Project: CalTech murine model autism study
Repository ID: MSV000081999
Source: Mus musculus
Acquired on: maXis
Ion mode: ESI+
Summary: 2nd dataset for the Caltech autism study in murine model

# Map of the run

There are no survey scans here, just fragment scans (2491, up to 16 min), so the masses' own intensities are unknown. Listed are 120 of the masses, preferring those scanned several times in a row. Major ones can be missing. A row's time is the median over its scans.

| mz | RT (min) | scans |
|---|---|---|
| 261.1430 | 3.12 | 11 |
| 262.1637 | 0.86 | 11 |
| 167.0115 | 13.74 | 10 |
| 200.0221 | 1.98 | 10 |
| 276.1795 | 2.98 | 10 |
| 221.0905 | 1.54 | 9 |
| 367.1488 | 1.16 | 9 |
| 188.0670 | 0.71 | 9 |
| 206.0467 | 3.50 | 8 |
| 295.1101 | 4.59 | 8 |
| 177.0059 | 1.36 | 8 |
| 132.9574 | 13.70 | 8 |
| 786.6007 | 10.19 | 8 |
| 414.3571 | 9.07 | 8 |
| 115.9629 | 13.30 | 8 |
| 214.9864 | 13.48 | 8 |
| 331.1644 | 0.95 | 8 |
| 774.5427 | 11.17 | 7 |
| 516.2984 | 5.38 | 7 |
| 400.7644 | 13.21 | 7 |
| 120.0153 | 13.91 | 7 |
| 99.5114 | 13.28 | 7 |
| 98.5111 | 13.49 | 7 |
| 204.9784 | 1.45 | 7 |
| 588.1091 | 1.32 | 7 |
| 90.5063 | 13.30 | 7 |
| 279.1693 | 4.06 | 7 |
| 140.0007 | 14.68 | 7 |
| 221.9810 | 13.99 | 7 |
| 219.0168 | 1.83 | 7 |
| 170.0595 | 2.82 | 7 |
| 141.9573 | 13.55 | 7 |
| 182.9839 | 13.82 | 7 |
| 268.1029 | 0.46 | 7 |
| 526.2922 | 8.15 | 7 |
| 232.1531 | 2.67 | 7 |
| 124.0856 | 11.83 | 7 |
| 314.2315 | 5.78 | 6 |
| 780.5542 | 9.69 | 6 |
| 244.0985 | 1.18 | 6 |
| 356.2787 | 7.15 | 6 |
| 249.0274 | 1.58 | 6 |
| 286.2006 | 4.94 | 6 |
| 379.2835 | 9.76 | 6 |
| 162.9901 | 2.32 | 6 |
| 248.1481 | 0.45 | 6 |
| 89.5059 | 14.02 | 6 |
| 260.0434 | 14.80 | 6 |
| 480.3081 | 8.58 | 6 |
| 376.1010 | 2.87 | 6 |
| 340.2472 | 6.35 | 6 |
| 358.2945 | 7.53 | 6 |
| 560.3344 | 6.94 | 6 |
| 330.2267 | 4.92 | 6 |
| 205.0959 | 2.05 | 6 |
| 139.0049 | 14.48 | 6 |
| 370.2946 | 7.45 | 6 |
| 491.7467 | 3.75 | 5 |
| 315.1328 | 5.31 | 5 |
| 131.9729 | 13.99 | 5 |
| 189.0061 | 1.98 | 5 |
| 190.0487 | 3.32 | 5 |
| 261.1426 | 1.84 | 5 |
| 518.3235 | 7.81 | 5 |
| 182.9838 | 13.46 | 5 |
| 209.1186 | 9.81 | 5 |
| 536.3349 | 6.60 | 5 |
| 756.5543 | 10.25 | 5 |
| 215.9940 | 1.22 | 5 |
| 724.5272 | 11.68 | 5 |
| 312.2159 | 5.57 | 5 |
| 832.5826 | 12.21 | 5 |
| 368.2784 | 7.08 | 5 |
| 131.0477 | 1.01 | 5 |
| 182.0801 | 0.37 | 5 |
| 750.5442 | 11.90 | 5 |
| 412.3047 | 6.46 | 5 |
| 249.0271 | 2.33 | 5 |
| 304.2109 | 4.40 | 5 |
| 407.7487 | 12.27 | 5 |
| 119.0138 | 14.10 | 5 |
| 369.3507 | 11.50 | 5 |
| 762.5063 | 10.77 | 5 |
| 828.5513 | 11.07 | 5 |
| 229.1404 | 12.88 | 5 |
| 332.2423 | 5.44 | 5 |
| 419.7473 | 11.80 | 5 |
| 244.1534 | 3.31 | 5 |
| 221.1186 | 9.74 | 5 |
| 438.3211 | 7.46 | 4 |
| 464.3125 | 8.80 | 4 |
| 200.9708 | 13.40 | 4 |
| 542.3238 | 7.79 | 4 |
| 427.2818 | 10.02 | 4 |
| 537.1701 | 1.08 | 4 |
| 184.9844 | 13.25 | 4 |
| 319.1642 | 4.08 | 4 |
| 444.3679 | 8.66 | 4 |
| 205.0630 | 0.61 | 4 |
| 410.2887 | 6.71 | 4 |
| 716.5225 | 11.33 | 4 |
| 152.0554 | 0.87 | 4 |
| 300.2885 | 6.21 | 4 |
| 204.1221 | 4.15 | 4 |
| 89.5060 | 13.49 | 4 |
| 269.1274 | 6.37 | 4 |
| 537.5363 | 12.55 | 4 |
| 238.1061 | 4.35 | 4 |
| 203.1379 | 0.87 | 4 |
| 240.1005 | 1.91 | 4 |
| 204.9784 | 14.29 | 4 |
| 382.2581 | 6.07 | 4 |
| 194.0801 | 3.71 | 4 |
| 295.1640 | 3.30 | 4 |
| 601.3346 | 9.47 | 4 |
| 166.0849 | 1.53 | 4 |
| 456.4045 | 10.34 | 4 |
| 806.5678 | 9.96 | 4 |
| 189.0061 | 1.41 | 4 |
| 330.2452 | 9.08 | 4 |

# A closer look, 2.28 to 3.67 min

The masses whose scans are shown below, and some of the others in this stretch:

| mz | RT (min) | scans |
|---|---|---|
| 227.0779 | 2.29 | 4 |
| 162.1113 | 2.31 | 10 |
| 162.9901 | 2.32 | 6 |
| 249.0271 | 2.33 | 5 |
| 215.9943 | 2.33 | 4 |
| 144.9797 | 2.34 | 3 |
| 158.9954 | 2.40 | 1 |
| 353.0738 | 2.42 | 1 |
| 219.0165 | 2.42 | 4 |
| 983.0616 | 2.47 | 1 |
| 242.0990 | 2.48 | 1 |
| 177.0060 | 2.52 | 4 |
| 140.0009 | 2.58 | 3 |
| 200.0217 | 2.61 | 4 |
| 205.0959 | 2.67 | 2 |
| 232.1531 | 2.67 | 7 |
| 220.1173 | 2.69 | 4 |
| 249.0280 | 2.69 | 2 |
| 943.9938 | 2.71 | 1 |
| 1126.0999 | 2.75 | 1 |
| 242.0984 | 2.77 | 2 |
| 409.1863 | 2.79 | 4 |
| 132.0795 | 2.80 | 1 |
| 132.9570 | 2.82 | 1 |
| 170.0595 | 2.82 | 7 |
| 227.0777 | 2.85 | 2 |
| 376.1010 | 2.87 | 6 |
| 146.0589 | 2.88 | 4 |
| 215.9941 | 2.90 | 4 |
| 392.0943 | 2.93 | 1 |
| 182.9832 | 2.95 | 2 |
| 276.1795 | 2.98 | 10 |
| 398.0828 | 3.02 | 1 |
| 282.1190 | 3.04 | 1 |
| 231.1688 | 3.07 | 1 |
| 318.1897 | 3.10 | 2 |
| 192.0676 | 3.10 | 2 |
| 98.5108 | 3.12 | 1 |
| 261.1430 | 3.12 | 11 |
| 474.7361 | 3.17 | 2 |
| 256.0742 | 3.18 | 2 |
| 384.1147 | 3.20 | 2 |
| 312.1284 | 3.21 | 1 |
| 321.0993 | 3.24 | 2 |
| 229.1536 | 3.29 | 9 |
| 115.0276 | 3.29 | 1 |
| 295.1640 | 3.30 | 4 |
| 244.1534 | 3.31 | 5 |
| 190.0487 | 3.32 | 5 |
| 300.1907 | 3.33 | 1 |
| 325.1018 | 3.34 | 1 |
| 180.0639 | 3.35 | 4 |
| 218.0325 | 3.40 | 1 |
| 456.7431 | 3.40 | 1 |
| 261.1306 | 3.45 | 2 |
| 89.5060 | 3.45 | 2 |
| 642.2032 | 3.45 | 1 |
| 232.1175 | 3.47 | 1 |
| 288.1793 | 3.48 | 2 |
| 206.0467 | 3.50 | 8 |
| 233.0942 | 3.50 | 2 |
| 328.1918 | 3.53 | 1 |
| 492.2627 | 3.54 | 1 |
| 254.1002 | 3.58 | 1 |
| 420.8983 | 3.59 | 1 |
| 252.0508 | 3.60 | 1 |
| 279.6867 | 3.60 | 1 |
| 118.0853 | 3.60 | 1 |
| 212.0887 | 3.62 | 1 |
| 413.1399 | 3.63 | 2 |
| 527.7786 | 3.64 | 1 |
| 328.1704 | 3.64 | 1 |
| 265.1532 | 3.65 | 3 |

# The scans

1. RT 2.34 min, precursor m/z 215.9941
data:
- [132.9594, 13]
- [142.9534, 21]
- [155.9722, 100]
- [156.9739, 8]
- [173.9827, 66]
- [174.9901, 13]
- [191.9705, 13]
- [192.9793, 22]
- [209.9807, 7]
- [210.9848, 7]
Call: Likely inorganic or metal-containing ion.

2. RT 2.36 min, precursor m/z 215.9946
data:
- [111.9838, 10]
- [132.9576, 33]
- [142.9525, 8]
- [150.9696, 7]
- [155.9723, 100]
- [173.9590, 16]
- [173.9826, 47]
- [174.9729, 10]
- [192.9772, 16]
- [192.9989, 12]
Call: Likely inorganic or metal-containing ion.

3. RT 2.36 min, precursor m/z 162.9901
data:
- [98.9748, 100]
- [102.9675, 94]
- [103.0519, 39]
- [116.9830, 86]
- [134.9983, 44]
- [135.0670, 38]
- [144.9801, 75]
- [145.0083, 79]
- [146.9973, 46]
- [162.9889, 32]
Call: Likely inorganic or metal-containing ion.

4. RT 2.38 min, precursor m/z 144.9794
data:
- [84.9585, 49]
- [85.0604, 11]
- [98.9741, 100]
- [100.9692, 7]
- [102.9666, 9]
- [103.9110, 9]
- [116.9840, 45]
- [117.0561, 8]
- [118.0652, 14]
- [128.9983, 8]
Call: Likely inorganic or metal-containing ion.

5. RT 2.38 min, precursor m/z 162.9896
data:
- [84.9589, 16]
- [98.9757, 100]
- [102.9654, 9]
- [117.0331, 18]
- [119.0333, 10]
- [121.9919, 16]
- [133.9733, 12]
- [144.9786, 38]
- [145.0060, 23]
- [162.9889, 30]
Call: Likely inorganic or metal-containing ion.

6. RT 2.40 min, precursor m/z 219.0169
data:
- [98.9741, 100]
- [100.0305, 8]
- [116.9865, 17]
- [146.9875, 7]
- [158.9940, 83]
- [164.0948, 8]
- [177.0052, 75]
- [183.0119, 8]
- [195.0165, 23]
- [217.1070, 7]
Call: Likely metal adduct ion.

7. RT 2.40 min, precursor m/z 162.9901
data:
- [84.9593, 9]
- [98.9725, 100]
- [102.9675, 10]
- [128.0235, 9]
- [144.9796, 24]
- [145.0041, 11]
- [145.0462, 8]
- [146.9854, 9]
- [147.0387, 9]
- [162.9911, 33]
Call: Likely inorganic or metal-containing ion.

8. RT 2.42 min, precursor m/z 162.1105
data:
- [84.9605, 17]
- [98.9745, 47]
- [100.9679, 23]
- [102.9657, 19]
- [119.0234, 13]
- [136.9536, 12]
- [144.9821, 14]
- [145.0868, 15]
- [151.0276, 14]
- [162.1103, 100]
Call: Likely inorganic or metal-containing ion. A better scan would help confirm this.

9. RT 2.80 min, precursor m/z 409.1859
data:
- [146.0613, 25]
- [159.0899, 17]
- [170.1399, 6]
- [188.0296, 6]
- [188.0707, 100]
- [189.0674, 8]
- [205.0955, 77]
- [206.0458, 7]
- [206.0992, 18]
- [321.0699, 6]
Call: Composition C22H25N4O4+; not identified further. Class: Indoles and derivatives.
Fragment ions:
- 205.0955 = C11H13N2O2+
- 189.0674 = C15H9+
- 188.0707 = C11H10NO2+
- 159.0899 = C10H11N2+

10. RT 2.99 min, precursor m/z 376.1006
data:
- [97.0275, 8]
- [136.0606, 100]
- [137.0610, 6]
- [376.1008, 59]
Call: Likely formula C12H18N5O7P ([M+H]+, ion C12H19N5O7P+). Class: Purine nucleotides.
Fragment ions:
- 376.1008 = precursor
- 97.0275 = C5H5O2+
Ranked candidates for C12H18N5O7P [M+H]+:
- CCOP(=O)(O)OCC1OC(n2cnc3c(N)ncnc32)C(O)C1O: 26%
- none of these: 74%

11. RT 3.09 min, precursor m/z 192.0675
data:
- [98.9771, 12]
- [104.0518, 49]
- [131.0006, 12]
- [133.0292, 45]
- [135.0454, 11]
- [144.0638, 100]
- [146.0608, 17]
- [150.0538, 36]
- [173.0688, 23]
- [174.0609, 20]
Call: Likely formula C7H13NO3S ([M+H]+, ion C7H14NO3S+). Class: Carboxylic acids and derivatives.
Fragment ions:
- 144.0638 = C6H10NO3+ (loss of CH4S)
- 135.0454 = C5H11O2S+ (loss of C2H3NO)
- 104.0518 = C4H10NS+ (loss of C3H4O3)
Ranked candidates for C7H13NO3S [M+H]+:
- N-acetyl-dl-methionine, CSCCC(NC(C)=O)C(=O)O: 39%
- 2-(butanoylamino)-3-sulfanylpropanoic acid, CCCC(=O)NC(CS)C(=O)O: 13%
- none of these: 48%

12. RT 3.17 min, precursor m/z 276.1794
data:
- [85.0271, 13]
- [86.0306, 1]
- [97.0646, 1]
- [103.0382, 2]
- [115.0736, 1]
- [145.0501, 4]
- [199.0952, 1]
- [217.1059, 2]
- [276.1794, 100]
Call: Composition C13H26NO5+; not identified further. Class: Fatty Acyls.
Fragment ions:
- 276.1794 = precursor
- 217.1059 = C10H17O5+ (loss of C3H9N)
- 199.0952 = C10H15O4+
- 115.0736 = C6H11O2+ (loss of C7H15NO3)
- 103.0382 = C4H7O3+ (loss of C9H19NO2)
- 97.0646 = C6H9O+ (loss of C7H17NO4)
- 85.0271 = C4H5O2+ (loss of C9H21NO3)

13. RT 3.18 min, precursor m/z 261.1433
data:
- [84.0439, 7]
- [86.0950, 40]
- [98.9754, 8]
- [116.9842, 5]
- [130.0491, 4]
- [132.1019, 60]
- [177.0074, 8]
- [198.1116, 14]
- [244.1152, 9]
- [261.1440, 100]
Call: Likely formula C11H20N2O5 ([M+H]+, ion C11H21N2O5+). Class: Carboxylic acids and derivatives.
Fragment ions:
- 261.1440 = precursor
- 244.1152 = C11H18NO5+ (loss of NH3)
- 198.1116 = C10H16NO3+ (loss of CH5NO2)
- 132.1019 = C6H14NO2+ (loss of C5H7NO3)
- 130.0491 = C5H8NO3+ (loss of C6H13NO2)
- 86.0950 = C5H12N+ (loss of C6H9NO5)
- 84.0439 = C4H6NO+ (loss of C7H15NO4)

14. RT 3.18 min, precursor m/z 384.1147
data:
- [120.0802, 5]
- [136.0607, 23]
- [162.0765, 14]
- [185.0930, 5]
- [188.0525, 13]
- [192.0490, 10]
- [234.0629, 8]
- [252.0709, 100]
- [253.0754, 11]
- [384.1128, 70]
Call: C14H17N5O8, [M+H]+: S-N6-succinyladenosine or an isomer (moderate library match). O=C(O)C(CC(=O)O)Nc1ncnc2c1ncn2C1OC(CO)C(O)C1O. Belongs to Purine nucleosides.
Fragment ions:
- 384.1128 = precursor
- 252.0709 = C9H10N5O4+ (loss of C5H8O4)
- 162.0765 = C7H8N5+

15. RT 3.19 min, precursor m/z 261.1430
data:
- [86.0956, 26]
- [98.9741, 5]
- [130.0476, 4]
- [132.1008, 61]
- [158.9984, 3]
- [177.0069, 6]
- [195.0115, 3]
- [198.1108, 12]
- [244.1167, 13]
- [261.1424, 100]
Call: Formula C11H20N2O5, ion [M+H]+. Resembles gamma-Glutamylleucine (CC(C)CC(NC(=O)CCC(N)C(=O)O)C(=O)O) but not peak for peak; possibly an isomer. (Carboxylic acids and derivatives).
Fragment ions:
- 261.1424 = precursor
- 244.1167 = C11H18NO5+ (loss of NH3)
- 198.1108 = C10H16NO3+ (loss of CH5NO2)
- 132.1008 = C6H14NO2+ (loss of C5H7NO3)
- 130.0476 = C5H8NO3+ (loss of C6H13NO2)
- 86.0956 = C5H12N+ (loss of C6H9NO5)

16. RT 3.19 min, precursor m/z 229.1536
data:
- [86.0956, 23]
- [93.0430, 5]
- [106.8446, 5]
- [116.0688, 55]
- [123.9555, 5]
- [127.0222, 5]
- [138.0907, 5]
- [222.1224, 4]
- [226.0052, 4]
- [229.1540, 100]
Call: Likely formula C11H20N2O3 ([M+H]+, ion C11H21N2O3+). Class: Carboxylic acids and derivatives.
Fragment ions:
- 229.1540 = precursor
- 138.0907 = C8H12NO+ (loss of C3H9NO2)
- 116.0688 = C5H10NO2+ (loss of C6H11NO)
- 93.0430 = C5H5N2+
- 86.0956 = C5H12N+ (loss of C6H9NO3)
Ranked candidates for C11H20N2O3 [M+H]+:
- H-Ile-Pro-OH, CCC(C)C(N)C(=O)N1CCCC1C(=O)O: 10%
- Leucylproline, CC(C)CC(N)C(=O)N1CCCC1C(=O)O: 5%
- none of these: 85%

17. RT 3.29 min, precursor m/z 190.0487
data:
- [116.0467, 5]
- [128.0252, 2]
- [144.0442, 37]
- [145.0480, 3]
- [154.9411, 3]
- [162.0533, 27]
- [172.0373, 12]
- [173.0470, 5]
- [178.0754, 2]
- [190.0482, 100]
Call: Likely formula C10H7NO3 ([M+H]+, ion C10H8NO3+).
Fragment ions:
- 190.0482 = precursor
- 172.0373 = C10H6NO2+ (loss of H2O)
- 162.0533 = C9H8NO2+ (loss of CO)
- 144.0442 = C9H6NO+ (loss of CH2O2)

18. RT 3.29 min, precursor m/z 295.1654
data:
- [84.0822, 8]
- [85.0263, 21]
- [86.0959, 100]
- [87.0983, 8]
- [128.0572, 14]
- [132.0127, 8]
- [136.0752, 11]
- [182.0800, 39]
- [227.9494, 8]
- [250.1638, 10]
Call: Likely formula C15H22N2O4 ([M+H]+, ion C15H23N2O4+). Class: Carboxylic acids and derivatives.
Fragment ions:
- 182.0800 = C9H12NO3+ (loss of C6H11NO)
- 136.0752 = C8H10NO+ (loss of C7H13NO3)
- 86.0959 = C5H12N+
Ranked candidates for C15H22N2O4 [M+H]+:
- H-Leu-Tyr-OH, CC(C)CC(N)C(=O)NC(Cc1ccc(O)cc1)C(=O)O: 14%
- Ile-Tyr, CCC(C)C(N)C(=O)NC(Cc1ccc(O)cc1)C(=O)O: 5%
- none of these: 81%

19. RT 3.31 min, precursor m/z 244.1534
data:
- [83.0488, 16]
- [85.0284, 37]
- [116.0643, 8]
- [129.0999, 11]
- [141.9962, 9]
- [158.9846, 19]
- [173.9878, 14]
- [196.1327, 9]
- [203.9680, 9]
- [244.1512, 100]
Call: Level 3: CAR 5:1 | C12H21NO4 | [M+H]+.
Fragment ions:
- 244.1512 = precursor
- 196.1327 = C11H18NO2+ (loss of CH4O2)
- 85.0284 = C4H5O2+ (loss of C8H17NO2)
- 83.0488 = C5H7O+ (loss of C7H15NO3)

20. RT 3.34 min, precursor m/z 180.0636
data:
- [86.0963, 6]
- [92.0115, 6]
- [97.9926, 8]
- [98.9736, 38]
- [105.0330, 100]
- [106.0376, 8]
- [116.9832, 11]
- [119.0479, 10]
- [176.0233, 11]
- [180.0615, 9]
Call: Composition C9H10NO3+; not identified further. A better scan would help confirm this.
Fragment ions:
- 119.0479 = C8H7O+ (loss of CH3NO2)
- 105.0330 = C7H5O+ (loss of C2H5NO2)

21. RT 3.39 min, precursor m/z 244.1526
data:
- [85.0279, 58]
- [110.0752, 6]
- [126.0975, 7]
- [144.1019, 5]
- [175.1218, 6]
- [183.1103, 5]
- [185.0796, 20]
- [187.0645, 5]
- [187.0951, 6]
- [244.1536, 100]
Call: Fragments are those of a acylcarnitine. Mass fits CAR 5:1, C12H21NO4, as [M+H]+.
Fragment ions:
- 244.1536 = precursor
- 187.0951 = C9H15O4+ (loss of C3H7N)
- 185.0796 = C9H13O4+ (loss of C3H9N)
- 144.1019 = C7H14NO2+ (loss of C5H8O2)
- 85.0279 = C4H5O2+ (loss of C8H17NO2)

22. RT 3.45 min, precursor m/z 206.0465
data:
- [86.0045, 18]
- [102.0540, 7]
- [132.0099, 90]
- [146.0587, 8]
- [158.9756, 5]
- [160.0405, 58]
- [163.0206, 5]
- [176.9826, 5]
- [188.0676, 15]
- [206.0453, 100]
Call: Likely formula C7H11NO4S ([M+H]+, ion C7H12NO4S+). Class: Carboxylic acids and derivatives.
Fragment ions:
- 206.0453 = precursor
- 160.0405 = C6H10NO2S+ (loss of CH2O2)
- 132.0099 = C4H6NO2S+ (loss of C3H6O2)
- 102.0540 = C4H8NO2+ (loss of C3H4O2S)
- 86.0045 = C3H4NS+ (loss of C4H8O4)
Ranked candidates for C7H11NO4S [M+H]+:
- 2-ethoxycarbonyl-1,3-thiazolidine-4-carboxylic acid, CCOC(=O)C1NC(C(=O)O)CS1: 18%
- CC(C(=O)O)C1NC(C(=O)O)CS1 (in silico): 9%
- none of these: 73%

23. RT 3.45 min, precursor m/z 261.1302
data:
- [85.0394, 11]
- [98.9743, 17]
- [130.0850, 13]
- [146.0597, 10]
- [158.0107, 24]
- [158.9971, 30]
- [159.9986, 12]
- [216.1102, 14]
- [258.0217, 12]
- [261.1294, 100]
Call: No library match. No formula scored well. Small ions: 85.0394 C3H5N2O+.

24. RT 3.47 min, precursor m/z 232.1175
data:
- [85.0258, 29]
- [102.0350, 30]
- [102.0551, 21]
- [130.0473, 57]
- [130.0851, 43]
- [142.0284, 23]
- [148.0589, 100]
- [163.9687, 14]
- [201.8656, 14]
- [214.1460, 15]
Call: Likely formula C10H17NO5 ([M+H]+, ion C10H18NO5+).

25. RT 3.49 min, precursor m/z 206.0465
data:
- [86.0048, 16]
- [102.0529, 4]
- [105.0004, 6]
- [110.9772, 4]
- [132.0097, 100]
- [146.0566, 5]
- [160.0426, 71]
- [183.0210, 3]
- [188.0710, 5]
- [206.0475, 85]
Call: Likely formula C7H11NO4S ([M+H]+, ion C7H12NO4S+). Class: Carboxylic acids and derivatives.
Fragment ions:
- 206.0475 = precursor
- 160.0426 = C6H10NO2S+ (loss of CH2O2)
- 132.0097 = C4H6NO2S+ (loss of C3H6O2)
- 105.0004 = C3H5O2S+ (loss of C4H7NO2)
- 102.0529 = C4H8NO2+ (loss of C3H4O2S)
- 86.0048 = C3H4NS+ (loss of C4H8O4)
Ranked candidates for C7H11NO4S [M+H]+:
- 2-ethoxycarbonyl-1,3-thiazolidine-4-carboxylic acid, CCOC(=O)C1NC(C(=O)O)CS1: 18%
- CC(C(=O)O)C1NC(C(=O)O)CS1 (in silico): 9%
- none of these: 73%

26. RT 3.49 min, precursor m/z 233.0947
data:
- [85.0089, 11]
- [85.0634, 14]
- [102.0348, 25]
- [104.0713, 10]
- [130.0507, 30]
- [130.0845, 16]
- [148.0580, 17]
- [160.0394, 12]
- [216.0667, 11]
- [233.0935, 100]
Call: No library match. No formula scored well. Mass differences fit NH3 to 216.0667.

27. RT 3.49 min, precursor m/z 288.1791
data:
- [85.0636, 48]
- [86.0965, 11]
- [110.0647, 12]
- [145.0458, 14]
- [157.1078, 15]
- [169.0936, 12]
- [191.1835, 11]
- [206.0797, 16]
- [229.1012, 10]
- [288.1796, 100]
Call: Tentative composition C14H26NO5+. A better scan would help confirm this.

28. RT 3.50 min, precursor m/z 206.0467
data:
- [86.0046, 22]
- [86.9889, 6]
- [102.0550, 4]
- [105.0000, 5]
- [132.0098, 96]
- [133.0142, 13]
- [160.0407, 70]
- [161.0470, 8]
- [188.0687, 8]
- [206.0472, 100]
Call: Likely formula C7H11NO4S ([M+H]+, ion C7H12NO4S+). Class: Carboxylic acids and derivatives.
Fragment ions:
- 206.0472 = precursor
- 160.0407 = C6H10NO2S+ (loss of CH2O2)
- 132.0098 = C4H6NO2S+ (loss of C3H6O2)
- 105.0000 = C3H5O2S+ (loss of C4H7NO2)
- 102.0550 = C4H8NO2+ (loss of C3H4O2S)
- 86.9889 = C3H3OS+ (loss of C4H9NO3)
- 86.0046 = C3H4NS+ (loss of C4H8O4)
Ranked candidates for C7H11NO4S [M+H]+:
- 2-ethoxycarbonyl-1,3-thiazolidine-4-carboxylic acid, CCOC(=O)C1NC(C(=O)O)CS1: 18%
- CC(C(=O)O)C1NC(C(=O)O)CS1 (in silico): 9%
- none of these: 73%

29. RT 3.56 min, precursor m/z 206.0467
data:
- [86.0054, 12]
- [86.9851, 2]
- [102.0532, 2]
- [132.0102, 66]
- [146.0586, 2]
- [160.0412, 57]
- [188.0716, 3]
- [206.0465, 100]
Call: Likely formula C7H11NO4S ([M+H]+, ion C7H12NO4S+). Class: Carboxylic acids and derivatives.
Fragment ions:
- 206.0465 = precursor
- 160.0412 = C6H10NO2S+ (loss of CH2O2)
- 132.0102 = C4H6NO2S+ (loss of C3H6O2)
- 86.0054 = C3H4NS+ (loss of C4H8O4)
Ranked candidates for C7H11NO4S [M+H]+:
- 2-ethoxycarbonyl-1,3-thiazolidine-4-carboxylic acid, CCOC(=O)C1NC(C(=O)O)CS1: 18%
- CC(C(=O)O)C1NC(C(=O)O)CS1 (in silico): 9%
- none of these: 73%

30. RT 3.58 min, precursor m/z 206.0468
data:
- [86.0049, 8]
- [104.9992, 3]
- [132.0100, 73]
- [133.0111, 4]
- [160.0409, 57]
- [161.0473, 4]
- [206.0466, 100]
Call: Likely formula C7H11NO4S ([M+H]+, ion C7H12NO4S+). Class: Carboxylic acids and derivatives.
Fragment ions:
- 206.0466 = precursor
- 160.0409 = C6H10NO2S+ (loss of CH2O2)
- 132.0100 = C4H6NO2S+ (loss of C3H6O2)
- 86.0049 = C3H4NS+ (loss of C4H8O4)
Ranked candidates for C7H11NO4S [M+H]+:
- 2-ethoxycarbonyl-1,3-thiazolidine-4-carboxylic acid, CCOC(=O)C1NC(C(=O)O)CS1: 18%
- CC(C(=O)O)C1NC(C(=O)O)CS1 (in silico): 9%
- none of these: 73%

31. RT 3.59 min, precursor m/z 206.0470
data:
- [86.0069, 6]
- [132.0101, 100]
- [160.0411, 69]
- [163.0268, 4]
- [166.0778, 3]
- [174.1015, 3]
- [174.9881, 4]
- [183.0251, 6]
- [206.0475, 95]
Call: Likely formula C7H11NO4S ([M+H]+, ion C7H12NO4S+). Class: Carboxylic acids and derivatives.
Fragment ions:
- 206.0475 = precursor
- 160.0411 = C6H10NO2S+ (loss of CH2O2)
- 132.0101 = C4H6NO2S+ (loss of C3H6O2)
Ranked candidates for C7H11NO4S [M+H]+:
- 2-ethoxycarbonyl-1,3-thiazolidine-4-carboxylic acid, CCOC(=O)C1NC(C(=O)O)CS1: 18%
- CC(C(=O)O)C1NC(C(=O)O)CS1 (in silico): 9%
- none of these: 73%

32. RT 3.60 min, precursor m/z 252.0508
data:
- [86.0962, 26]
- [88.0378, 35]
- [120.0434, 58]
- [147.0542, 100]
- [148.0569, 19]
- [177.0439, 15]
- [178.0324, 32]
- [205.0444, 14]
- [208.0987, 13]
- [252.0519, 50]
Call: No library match. No formula scored well. Small ions: 88.0378 C3H6NO2+.

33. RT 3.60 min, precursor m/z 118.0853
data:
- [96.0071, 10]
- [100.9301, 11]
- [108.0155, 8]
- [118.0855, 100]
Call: Tentative composition C5H12NO2+.

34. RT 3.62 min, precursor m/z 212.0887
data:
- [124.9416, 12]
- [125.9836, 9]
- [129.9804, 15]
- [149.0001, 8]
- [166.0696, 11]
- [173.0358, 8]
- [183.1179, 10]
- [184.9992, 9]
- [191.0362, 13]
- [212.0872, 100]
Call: Tentative composition C8H15NNaO4+. Another ion of the same compound would help confirm this.

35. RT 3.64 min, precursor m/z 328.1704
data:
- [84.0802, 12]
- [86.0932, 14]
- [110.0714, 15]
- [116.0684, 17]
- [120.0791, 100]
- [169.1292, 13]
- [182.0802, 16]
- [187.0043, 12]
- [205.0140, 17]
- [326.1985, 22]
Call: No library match. No formula scored well. Small ions: 116.0684 C5H10NO2+, 84.0802 C5H10N+.

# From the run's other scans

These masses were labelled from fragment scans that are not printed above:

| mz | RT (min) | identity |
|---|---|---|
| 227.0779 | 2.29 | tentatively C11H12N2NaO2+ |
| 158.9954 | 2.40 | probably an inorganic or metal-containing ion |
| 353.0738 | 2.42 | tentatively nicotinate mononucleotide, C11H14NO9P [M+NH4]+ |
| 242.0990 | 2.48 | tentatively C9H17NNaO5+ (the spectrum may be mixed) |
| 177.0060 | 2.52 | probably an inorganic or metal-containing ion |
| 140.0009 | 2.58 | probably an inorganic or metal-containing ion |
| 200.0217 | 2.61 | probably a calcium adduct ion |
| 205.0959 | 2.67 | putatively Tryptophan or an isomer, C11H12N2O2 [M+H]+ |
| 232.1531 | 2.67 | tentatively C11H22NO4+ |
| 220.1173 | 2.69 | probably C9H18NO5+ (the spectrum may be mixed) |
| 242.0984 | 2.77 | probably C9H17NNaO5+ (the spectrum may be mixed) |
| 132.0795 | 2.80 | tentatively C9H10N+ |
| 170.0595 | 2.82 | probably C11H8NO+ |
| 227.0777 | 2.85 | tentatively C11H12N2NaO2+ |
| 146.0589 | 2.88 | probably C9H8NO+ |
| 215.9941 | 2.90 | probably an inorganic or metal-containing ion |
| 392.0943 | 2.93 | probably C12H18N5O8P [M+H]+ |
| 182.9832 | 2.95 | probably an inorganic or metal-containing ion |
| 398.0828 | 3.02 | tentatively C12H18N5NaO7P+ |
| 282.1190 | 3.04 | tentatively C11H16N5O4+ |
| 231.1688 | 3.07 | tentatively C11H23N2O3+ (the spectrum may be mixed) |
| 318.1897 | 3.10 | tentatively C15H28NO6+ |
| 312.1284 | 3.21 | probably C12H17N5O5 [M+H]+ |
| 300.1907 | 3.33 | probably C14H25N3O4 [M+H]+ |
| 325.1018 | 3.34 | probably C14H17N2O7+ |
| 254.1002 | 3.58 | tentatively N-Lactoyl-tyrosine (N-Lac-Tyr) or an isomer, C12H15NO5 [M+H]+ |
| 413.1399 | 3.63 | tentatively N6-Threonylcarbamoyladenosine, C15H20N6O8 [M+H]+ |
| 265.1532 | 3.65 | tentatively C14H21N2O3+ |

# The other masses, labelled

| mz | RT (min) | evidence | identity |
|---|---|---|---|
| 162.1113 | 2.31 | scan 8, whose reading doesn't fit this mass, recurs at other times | unknown (perhaps background, or a peak's tail) |
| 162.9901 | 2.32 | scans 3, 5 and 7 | probably an inorganic or metal-containing ion |
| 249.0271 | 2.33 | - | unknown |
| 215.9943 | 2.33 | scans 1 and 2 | probably an inorganic or metal-containing ion |
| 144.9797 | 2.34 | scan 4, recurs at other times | probably an inorganic or metal-containing ion (perhaps background, or a peak's tail) |
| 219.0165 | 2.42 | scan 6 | probably a metal adduct ion |
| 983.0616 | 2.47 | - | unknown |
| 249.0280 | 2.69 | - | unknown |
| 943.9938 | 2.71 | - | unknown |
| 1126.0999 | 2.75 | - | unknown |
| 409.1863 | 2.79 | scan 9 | C22H25N4O4+ |
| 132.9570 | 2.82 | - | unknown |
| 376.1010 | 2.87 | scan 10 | probably C12H18N5O7P [M+H]+ |
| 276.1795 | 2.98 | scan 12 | C13H26NO5+ |
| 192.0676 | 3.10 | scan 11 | probably C7H13NO3S [M+H]+ |
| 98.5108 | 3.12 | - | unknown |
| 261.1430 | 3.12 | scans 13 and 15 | tentatively gamma-Glutamylleucine or an isomer, C11H20N2O5 [M+H]+ |
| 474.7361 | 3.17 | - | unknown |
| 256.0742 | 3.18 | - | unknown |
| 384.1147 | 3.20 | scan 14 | tentatively S-N6-succinyladenosine or an isomer, C14H17N5O8 [M+H]+ |
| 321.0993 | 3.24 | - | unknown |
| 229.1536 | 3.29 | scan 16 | probably C11H20N2O3 [M+H]+ |
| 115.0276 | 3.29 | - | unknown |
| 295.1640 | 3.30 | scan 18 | probably C15H22N2O4 [M+H]+ |
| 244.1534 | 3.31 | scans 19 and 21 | CAR 5:1, C12H21NO4 [M+H]+ |
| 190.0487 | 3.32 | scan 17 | probably C10H7NO3 [M+H]+ |
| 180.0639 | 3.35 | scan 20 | probably C9H10NO3+ |
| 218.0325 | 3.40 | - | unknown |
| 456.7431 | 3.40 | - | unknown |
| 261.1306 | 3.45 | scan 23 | unknown |
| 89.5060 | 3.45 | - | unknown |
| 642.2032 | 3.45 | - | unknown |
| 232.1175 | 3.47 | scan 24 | probably C10H17NO5 [M+H]+ |
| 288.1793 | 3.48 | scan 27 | tentatively C14H26NO5+ |
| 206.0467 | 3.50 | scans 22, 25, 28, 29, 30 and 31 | probably C7H11NO4S [M+H]+ |
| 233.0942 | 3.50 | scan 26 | unknown |
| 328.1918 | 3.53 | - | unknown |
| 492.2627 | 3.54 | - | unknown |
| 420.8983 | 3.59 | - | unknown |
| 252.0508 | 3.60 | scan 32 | unknown |
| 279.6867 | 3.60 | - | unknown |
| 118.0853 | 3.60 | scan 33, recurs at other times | tentatively C5H12NO2+ (perhaps background, or a peak's tail) |
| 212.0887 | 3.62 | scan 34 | tentatively C8H15NNaO4+ |
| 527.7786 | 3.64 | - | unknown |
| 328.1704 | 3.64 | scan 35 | unknown |